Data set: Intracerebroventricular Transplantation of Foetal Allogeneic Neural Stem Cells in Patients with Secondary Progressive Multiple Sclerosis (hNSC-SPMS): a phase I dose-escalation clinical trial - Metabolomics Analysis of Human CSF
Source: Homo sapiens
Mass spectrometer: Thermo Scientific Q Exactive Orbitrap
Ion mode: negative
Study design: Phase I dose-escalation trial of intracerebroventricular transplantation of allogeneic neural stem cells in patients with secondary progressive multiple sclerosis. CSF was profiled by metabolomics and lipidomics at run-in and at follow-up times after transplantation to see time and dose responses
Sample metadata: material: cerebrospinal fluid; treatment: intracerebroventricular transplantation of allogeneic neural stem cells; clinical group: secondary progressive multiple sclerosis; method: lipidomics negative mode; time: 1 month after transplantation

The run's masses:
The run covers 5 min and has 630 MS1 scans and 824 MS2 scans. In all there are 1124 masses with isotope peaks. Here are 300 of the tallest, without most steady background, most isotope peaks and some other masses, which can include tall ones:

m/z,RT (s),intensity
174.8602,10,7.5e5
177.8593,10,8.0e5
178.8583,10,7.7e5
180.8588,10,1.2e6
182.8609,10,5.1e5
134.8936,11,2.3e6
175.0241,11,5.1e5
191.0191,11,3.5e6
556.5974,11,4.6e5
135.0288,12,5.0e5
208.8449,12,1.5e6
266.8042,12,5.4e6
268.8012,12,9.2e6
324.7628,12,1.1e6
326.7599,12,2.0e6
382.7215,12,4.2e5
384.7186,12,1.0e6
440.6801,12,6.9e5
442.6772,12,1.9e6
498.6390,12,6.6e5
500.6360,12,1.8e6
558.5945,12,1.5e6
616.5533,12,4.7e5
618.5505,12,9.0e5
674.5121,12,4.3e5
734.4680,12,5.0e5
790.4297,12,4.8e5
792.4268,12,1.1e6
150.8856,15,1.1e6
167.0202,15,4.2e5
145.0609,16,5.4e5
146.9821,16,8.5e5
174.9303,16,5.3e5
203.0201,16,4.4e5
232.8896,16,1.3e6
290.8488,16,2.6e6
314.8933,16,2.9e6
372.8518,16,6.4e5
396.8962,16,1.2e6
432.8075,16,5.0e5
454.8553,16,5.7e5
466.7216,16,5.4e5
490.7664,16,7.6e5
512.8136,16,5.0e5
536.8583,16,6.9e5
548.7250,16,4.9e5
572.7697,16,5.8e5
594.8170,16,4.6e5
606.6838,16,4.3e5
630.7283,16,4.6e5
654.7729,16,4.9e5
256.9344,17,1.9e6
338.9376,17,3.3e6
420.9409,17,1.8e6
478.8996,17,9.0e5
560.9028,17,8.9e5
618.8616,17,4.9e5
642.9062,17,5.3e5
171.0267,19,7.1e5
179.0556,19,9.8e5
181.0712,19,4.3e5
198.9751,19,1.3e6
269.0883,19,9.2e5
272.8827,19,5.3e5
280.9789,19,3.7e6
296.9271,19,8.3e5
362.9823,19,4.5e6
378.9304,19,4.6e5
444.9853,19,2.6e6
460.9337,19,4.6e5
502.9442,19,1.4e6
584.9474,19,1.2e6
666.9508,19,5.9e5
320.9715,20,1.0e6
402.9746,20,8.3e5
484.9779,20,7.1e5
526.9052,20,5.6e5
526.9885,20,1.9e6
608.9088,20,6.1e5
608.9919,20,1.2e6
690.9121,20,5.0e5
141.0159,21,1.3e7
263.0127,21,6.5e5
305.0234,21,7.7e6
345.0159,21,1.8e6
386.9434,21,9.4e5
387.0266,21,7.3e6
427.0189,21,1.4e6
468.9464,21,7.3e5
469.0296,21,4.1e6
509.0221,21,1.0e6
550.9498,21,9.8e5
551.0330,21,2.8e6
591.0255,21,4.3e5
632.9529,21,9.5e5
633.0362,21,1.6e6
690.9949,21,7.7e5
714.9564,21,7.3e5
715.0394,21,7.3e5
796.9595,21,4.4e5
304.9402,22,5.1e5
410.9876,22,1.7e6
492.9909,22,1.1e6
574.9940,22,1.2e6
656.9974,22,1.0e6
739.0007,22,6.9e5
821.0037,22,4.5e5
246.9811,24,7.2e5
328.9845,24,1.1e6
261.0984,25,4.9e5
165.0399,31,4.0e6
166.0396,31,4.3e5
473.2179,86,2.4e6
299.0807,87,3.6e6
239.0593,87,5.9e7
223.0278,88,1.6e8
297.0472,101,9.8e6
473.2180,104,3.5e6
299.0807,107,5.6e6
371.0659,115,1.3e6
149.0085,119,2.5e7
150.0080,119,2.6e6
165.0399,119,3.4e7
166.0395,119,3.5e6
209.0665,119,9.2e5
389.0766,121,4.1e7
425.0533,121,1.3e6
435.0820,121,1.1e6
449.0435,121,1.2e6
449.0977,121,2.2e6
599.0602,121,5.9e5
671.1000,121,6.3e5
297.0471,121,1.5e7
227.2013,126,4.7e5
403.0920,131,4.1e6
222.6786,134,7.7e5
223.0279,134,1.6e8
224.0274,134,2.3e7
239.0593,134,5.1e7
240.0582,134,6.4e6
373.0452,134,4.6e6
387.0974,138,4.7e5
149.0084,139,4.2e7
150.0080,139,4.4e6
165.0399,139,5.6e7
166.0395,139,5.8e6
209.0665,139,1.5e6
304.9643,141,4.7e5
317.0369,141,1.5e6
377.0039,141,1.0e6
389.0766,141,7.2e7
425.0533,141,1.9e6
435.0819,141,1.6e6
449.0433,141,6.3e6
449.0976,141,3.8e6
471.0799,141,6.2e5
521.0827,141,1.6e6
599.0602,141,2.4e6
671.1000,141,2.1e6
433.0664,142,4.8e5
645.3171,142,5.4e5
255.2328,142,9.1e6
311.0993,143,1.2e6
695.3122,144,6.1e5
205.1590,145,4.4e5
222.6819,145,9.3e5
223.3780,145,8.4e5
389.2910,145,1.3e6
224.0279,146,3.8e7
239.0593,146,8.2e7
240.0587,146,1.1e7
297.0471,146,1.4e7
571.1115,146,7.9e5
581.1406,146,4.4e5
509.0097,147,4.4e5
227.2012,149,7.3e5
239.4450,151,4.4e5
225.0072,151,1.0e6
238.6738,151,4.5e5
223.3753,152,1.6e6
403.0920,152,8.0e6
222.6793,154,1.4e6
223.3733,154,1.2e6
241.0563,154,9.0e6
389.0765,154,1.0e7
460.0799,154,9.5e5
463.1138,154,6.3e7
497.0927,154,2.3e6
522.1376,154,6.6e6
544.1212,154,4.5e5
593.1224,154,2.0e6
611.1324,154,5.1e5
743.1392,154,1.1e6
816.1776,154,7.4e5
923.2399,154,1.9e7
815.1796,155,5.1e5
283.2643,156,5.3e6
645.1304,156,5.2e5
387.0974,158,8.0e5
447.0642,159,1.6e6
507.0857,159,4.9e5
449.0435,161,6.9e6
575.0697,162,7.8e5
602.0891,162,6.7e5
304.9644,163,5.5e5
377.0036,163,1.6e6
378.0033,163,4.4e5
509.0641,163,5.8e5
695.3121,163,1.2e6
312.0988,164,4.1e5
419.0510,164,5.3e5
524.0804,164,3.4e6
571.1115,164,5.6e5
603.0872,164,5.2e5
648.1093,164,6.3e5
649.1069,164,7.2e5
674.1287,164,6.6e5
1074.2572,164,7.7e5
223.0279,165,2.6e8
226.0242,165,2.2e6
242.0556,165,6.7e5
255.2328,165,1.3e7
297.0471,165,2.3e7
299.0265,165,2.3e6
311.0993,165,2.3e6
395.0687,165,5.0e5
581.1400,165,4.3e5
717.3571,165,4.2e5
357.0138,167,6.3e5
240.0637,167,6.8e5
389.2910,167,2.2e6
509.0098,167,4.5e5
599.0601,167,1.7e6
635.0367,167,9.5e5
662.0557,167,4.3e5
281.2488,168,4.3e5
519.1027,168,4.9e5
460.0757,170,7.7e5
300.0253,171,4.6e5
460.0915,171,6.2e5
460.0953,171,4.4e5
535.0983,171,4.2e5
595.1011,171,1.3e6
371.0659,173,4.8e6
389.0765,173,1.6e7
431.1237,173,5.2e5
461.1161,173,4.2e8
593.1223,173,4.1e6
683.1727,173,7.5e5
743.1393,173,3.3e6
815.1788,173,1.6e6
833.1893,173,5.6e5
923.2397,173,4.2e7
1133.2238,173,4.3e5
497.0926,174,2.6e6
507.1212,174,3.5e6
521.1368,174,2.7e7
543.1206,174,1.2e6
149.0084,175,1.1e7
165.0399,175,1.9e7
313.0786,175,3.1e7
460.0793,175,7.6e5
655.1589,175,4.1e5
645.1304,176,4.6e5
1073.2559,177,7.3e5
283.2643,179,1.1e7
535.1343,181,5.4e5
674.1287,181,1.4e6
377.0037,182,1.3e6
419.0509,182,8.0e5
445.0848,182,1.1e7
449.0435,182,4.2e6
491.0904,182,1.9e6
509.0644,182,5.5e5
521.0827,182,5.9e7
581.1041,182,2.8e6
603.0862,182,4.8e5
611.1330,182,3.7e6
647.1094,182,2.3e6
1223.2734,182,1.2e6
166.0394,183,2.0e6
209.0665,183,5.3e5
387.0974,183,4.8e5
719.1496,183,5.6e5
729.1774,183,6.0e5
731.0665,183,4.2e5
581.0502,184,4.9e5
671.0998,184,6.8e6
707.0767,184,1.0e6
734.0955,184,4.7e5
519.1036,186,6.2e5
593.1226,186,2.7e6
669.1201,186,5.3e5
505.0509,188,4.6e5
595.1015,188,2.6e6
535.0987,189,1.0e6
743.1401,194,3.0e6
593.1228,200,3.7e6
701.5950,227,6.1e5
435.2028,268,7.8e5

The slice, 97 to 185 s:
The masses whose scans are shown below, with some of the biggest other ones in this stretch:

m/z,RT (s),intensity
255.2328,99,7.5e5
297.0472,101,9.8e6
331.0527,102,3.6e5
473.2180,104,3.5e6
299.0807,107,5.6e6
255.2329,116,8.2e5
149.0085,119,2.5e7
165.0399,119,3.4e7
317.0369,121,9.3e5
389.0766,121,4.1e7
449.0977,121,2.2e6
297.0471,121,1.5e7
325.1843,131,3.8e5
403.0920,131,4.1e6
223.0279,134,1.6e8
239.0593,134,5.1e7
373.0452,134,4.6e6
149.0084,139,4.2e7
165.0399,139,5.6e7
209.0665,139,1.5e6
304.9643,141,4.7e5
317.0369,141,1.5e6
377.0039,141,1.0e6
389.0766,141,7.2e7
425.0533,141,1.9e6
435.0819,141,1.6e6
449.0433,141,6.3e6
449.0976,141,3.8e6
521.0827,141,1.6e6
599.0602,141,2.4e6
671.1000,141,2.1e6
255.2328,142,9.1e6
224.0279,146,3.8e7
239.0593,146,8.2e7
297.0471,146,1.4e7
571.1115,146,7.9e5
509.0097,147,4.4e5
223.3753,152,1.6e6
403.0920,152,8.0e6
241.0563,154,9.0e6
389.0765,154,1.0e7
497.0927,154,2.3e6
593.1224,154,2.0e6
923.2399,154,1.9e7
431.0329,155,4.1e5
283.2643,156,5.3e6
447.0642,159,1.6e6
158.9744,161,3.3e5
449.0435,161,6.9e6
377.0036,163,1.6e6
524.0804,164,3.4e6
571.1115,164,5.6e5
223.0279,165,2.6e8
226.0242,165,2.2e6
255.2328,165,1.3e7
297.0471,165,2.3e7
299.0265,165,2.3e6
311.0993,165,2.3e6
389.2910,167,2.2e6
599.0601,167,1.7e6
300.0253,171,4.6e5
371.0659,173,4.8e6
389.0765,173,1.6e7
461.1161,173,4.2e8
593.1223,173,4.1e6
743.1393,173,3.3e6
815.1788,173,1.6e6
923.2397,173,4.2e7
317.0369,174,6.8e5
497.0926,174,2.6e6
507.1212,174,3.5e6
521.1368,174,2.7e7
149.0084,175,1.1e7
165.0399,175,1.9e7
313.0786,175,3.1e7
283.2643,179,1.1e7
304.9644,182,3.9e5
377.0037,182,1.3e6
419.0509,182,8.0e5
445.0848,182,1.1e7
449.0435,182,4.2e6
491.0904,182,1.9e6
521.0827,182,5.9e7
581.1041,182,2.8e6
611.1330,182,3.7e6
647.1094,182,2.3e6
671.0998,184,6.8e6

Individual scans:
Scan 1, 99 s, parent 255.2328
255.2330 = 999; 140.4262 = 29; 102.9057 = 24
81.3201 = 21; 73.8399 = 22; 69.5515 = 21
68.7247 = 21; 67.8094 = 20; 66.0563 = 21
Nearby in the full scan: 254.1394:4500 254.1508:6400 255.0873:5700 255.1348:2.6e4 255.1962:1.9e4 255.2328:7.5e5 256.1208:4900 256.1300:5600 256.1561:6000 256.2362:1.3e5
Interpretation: Ion formula probably C16H31O2-. A better scan would help confirm this.

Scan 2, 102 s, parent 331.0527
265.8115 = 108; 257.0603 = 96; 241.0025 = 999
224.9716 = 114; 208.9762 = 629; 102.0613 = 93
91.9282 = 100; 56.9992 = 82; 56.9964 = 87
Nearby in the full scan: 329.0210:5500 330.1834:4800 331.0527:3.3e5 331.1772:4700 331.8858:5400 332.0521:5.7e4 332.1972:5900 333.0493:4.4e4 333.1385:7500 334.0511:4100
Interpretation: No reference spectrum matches. Formula candidates: C13H16ClN2O4S-, score 0.08. Fragments with one fitting formula: 56.9992 C2HO2-.

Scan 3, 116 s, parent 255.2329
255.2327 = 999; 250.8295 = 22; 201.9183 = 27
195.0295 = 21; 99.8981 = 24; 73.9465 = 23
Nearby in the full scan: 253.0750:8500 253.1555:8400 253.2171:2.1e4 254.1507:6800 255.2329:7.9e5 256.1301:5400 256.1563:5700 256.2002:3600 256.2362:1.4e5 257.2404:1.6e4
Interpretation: Ion formula probably C16H31O2-.

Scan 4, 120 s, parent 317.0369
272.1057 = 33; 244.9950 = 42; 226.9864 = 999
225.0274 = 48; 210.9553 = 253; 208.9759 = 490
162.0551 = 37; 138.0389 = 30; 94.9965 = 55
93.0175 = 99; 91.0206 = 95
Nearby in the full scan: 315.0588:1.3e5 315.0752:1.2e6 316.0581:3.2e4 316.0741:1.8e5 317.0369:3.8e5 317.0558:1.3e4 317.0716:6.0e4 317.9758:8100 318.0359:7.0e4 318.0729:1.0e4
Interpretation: Likely inorganic or metal-containing ion.

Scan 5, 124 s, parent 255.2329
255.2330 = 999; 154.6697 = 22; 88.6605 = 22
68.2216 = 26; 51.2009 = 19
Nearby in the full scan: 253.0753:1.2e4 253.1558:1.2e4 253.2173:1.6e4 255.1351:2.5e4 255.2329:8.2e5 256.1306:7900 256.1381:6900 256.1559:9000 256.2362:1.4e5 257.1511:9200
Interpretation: Ion formula probably C16H31O2-. A better scan would help confirm this.

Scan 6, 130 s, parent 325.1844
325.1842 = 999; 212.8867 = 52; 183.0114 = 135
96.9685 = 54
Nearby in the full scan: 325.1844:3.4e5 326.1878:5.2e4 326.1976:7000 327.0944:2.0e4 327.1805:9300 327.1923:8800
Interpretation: Ion formula probably C18H29O3S-.

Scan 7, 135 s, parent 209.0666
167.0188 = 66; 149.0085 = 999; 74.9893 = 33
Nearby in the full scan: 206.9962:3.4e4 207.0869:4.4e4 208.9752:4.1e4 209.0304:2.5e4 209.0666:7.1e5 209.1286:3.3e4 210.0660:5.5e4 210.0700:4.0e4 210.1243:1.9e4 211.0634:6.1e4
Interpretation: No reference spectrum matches. Formula candidates: C6H8F3N4O-, score 0.74. Top candidate: [M-H]- of C6H9F3N4O.

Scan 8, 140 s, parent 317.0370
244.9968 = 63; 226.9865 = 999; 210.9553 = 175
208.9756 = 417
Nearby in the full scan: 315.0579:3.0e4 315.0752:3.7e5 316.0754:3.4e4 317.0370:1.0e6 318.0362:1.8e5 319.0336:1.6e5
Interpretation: Likely inorganic or metal-containing ion.

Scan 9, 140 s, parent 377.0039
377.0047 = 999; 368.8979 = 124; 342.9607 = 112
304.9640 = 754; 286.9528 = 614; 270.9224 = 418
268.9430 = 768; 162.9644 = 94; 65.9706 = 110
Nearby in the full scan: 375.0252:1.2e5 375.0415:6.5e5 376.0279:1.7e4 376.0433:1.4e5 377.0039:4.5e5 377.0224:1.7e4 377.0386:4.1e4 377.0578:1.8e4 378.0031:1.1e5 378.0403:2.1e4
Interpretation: Likely inorganic or metal-containing ion.

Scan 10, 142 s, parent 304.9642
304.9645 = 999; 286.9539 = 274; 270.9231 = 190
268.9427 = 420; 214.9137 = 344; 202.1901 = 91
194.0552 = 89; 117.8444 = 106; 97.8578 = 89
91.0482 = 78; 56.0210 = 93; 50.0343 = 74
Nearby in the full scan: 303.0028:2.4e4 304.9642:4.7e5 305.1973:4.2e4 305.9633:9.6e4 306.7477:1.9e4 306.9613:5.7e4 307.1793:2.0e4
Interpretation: Likely inorganic or metal-containing ion.

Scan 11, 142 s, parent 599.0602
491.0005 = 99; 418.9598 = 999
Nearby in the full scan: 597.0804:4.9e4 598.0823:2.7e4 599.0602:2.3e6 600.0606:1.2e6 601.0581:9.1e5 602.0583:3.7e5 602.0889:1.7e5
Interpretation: Likely inorganic or metal-containing ion.

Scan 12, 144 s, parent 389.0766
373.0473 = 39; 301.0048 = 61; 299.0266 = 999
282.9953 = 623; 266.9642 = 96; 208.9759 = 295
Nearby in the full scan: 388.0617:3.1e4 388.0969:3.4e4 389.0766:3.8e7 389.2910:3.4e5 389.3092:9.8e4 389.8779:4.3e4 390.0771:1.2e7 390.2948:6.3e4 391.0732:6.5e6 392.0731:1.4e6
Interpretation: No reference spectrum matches. Formula: undetermined.

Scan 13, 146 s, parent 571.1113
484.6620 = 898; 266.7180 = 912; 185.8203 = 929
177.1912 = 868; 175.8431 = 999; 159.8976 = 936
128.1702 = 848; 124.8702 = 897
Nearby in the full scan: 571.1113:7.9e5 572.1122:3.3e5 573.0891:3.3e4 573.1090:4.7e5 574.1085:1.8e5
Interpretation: Likely inorganic or metal-containing ion.

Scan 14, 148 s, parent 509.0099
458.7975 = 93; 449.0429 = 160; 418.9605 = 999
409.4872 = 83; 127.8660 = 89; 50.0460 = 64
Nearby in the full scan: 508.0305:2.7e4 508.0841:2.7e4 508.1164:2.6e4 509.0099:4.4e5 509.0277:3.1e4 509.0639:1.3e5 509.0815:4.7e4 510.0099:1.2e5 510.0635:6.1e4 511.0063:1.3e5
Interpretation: Likely inorganic or metal-containing ion.

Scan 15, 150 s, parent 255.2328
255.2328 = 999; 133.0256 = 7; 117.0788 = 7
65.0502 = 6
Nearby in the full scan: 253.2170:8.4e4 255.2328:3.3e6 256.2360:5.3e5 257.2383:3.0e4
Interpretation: Ion formula probably C16H31O2-.

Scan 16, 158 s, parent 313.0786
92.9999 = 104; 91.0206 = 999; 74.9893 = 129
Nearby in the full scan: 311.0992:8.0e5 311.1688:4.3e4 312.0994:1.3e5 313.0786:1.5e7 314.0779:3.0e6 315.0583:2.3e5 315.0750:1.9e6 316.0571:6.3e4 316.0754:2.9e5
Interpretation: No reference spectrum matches. Formula candidates: C14H18ClN2O2S-, score 0.13.

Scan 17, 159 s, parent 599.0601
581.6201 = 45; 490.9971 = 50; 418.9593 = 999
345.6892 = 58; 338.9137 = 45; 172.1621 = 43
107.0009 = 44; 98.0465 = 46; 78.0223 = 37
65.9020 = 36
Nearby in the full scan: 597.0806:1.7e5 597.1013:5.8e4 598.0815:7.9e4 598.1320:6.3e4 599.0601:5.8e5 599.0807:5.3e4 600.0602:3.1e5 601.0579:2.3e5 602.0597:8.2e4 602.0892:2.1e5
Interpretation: Likely inorganic or metal-containing ion.

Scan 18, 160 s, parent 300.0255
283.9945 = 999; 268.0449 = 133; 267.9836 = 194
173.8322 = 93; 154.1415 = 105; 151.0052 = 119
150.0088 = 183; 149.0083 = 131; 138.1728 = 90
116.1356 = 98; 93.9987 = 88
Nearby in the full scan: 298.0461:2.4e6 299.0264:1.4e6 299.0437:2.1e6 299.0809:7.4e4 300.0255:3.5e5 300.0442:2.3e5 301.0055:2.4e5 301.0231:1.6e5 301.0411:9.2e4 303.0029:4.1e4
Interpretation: Ion formula probably C16H11ClNOS-. A better scan would help confirm this.
Annotated peaks:
283.9945 = C15H7ClNOS- (CH4 lost)
Structure candidates for C16H12ClNOS [M-H]-, most likely first:
0.07 CC1=C(C(=O)c2ccccc2)Sc2cc(Cl)ccc2N1
0.04 (7-chloro-1H-indol-3-yl)-(2-methylsulfanylphenyl)methanone, CSc1ccccc1C(=O)c1c[nH]c2c(Cl)cccc12
0.03 (4-chloro-1H-indol-3-yl)-(2-methylsulfanylphenyl)methanone, CSc1ccccc1C(=O)c1c[nH]c2cccc(Cl)c12
0.86 not listed

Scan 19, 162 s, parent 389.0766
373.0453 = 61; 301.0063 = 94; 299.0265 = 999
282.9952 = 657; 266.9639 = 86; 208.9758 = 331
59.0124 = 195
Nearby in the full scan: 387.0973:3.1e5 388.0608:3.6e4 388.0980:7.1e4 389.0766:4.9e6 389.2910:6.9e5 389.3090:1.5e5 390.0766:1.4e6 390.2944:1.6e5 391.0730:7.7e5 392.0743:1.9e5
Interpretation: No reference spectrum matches. Formula candidates: C13H17N4O8S-, score 0.10.

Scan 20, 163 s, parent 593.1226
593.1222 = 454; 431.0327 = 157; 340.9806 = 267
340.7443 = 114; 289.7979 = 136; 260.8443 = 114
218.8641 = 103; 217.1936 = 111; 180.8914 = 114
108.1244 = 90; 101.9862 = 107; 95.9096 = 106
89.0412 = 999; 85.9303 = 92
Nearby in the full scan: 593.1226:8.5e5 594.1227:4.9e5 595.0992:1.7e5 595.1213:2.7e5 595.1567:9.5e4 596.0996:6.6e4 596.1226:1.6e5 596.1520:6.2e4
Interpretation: Likely inorganic or metal-containing ion.

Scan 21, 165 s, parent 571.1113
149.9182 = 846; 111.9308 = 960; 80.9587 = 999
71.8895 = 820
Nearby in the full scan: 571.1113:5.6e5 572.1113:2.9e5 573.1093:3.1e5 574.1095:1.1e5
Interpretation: Likely inorganic or metal-containing ion.

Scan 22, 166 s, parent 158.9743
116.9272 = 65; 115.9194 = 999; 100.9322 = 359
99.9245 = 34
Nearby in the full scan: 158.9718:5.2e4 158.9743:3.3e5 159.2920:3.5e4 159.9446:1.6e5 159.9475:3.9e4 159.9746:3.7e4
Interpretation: Likely inorganic or metal-containing ion.

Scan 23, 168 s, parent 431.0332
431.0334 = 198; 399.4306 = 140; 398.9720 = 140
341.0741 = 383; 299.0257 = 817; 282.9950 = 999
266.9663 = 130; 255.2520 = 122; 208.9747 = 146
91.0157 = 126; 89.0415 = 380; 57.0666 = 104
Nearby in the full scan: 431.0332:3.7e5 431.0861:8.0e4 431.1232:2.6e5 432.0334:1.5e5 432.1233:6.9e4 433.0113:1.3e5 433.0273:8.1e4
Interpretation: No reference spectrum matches. Formula: undetermined.

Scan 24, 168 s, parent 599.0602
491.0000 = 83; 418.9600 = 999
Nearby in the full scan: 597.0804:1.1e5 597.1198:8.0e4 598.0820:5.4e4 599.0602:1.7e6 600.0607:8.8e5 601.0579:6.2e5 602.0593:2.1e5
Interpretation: Likely inorganic or metal-containing ion.

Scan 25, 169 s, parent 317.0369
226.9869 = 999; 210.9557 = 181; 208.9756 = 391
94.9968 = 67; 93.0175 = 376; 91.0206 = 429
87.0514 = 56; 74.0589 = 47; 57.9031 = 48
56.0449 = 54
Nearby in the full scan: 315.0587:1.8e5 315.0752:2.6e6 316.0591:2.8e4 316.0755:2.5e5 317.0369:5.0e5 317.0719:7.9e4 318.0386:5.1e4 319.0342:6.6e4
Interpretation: Likely inorganic or metal-containing ion.

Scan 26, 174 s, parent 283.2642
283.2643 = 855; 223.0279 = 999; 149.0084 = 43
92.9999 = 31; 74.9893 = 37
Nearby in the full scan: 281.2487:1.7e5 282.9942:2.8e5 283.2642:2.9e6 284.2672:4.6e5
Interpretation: Ion formula probably C18H35O2-. Much of the strong signal is not assigned to this ion.

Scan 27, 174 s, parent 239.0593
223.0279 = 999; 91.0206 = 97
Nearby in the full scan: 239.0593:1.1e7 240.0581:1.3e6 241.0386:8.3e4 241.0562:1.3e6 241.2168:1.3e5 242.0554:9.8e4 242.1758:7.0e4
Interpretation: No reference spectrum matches. Formula candidates: C11H12ClN2O2-, score 0.82. Top candidate: [M-H]- of C11H13ClN2O2.

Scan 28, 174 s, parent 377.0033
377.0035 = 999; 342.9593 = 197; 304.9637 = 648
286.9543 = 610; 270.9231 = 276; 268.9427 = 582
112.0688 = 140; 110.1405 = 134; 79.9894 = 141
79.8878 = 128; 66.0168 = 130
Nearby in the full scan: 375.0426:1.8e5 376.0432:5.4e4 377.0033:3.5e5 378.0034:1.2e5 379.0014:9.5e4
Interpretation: Likely inorganic or metal-containing ion.

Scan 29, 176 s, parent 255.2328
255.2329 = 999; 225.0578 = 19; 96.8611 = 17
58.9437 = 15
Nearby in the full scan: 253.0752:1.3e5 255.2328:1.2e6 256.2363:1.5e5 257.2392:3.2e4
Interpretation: Ion formula probably C16H31O2-.

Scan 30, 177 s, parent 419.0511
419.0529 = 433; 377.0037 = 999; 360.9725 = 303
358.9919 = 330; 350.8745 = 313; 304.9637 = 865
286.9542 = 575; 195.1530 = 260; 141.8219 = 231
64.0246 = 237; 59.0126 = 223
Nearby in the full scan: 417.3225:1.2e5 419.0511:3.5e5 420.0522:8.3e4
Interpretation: Likely inorganic or metal-containing ion. A better scan would help confirm this.

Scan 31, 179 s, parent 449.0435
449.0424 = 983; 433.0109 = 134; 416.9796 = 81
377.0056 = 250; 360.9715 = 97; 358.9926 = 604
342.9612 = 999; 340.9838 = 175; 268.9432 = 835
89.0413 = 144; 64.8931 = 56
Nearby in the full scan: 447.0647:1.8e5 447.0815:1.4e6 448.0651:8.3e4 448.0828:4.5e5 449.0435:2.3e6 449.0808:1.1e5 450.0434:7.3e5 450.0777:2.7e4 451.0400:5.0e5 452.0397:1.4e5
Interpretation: Likely inorganic or metal-containing ion. A better scan would help confirm this.

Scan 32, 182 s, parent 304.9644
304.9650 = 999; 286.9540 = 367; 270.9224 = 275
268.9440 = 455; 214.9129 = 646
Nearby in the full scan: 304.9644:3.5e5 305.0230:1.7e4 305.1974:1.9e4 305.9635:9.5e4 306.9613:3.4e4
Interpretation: Likely inorganic or metal-containing ion.

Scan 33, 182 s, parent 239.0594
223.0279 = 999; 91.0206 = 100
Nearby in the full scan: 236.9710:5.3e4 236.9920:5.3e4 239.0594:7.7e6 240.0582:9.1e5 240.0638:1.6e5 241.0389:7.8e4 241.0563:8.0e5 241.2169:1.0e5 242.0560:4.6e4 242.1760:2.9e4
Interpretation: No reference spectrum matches. Formula candidates: C11H12ClN2O2-, score 0.67. Top candidate: [M-H]- of C11H13ClN2O2.

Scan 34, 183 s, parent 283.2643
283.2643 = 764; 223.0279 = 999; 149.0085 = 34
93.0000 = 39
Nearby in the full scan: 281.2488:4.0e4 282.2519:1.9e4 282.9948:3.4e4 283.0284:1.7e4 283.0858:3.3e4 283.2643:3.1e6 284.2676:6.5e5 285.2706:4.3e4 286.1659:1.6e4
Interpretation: Ion formula probably C18H35O2-. Much of the strong signal is not assigned to this ion.

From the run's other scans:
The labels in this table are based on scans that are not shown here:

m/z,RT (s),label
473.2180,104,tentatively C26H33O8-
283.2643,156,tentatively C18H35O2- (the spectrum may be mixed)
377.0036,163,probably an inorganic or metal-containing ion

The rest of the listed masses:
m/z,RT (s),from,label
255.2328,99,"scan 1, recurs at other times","tentatively C16H31O2- (perhaps background, or a peak's tail)"
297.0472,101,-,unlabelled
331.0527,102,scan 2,unlabelled
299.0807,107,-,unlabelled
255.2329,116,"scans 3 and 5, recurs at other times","tentatively C16H31O2- (perhaps background, or a peak's tail)"
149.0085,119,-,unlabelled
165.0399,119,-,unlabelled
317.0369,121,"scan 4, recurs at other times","probably an inorganic or metal-containing ion (perhaps background, or a peak's tail)"
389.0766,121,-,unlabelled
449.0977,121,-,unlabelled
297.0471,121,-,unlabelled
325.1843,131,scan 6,tentatively C18H29O3S-
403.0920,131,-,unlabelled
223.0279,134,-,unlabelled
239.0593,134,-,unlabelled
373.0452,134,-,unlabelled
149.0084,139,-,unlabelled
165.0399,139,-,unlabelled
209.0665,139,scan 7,unlabelled
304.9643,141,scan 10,probably an inorganic or metal-containing ion
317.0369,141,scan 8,probably an inorganic or metal-containing ion
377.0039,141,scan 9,probably an inorganic or metal-containing ion
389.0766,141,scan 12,unlabelled
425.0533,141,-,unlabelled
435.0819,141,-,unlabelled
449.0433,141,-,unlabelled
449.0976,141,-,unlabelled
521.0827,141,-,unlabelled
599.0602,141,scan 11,probably an inorganic or metal-containing ion
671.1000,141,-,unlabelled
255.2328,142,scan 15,tentatively C16H31O2-
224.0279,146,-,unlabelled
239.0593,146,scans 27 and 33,unlabelled
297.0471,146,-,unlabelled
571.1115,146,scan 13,probably an inorganic or metal-containing ion
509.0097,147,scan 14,probably an inorganic or metal-containing ion
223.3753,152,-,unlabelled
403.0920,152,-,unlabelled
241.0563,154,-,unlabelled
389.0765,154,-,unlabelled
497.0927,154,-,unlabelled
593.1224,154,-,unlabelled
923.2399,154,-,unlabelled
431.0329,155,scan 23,unlabelled
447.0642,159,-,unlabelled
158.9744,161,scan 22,probably an inorganic or metal-containing ion
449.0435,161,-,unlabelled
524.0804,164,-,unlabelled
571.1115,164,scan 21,probably an inorganic or metal-containing ion
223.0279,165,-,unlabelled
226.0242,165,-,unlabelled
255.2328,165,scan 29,tentatively C16H31O2-
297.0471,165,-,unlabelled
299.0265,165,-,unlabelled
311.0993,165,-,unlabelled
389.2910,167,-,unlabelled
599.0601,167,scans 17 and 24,probably an inorganic or metal-containing ion
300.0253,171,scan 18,tentatively C16H11ClNOS-
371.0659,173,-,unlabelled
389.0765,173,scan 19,unlabelled
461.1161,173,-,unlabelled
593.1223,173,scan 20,probably an inorganic or metal-containing ion
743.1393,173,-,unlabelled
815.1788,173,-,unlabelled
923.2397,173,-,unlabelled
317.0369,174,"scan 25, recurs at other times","probably an inorganic or metal-containing ion (perhaps background, or a peak's tail)"
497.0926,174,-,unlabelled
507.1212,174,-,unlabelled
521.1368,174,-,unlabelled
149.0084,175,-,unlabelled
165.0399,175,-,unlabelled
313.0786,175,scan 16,unlabelled
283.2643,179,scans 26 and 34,tentatively C18H35O2- (the spectrum may be mixed)
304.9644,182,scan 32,probably an inorganic or metal-containing ion
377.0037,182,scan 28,probably an inorganic or metal-containing ion
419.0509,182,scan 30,probably an inorganic or metal-containing ion
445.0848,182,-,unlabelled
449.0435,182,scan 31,probably an inorganic or metal-containing ion
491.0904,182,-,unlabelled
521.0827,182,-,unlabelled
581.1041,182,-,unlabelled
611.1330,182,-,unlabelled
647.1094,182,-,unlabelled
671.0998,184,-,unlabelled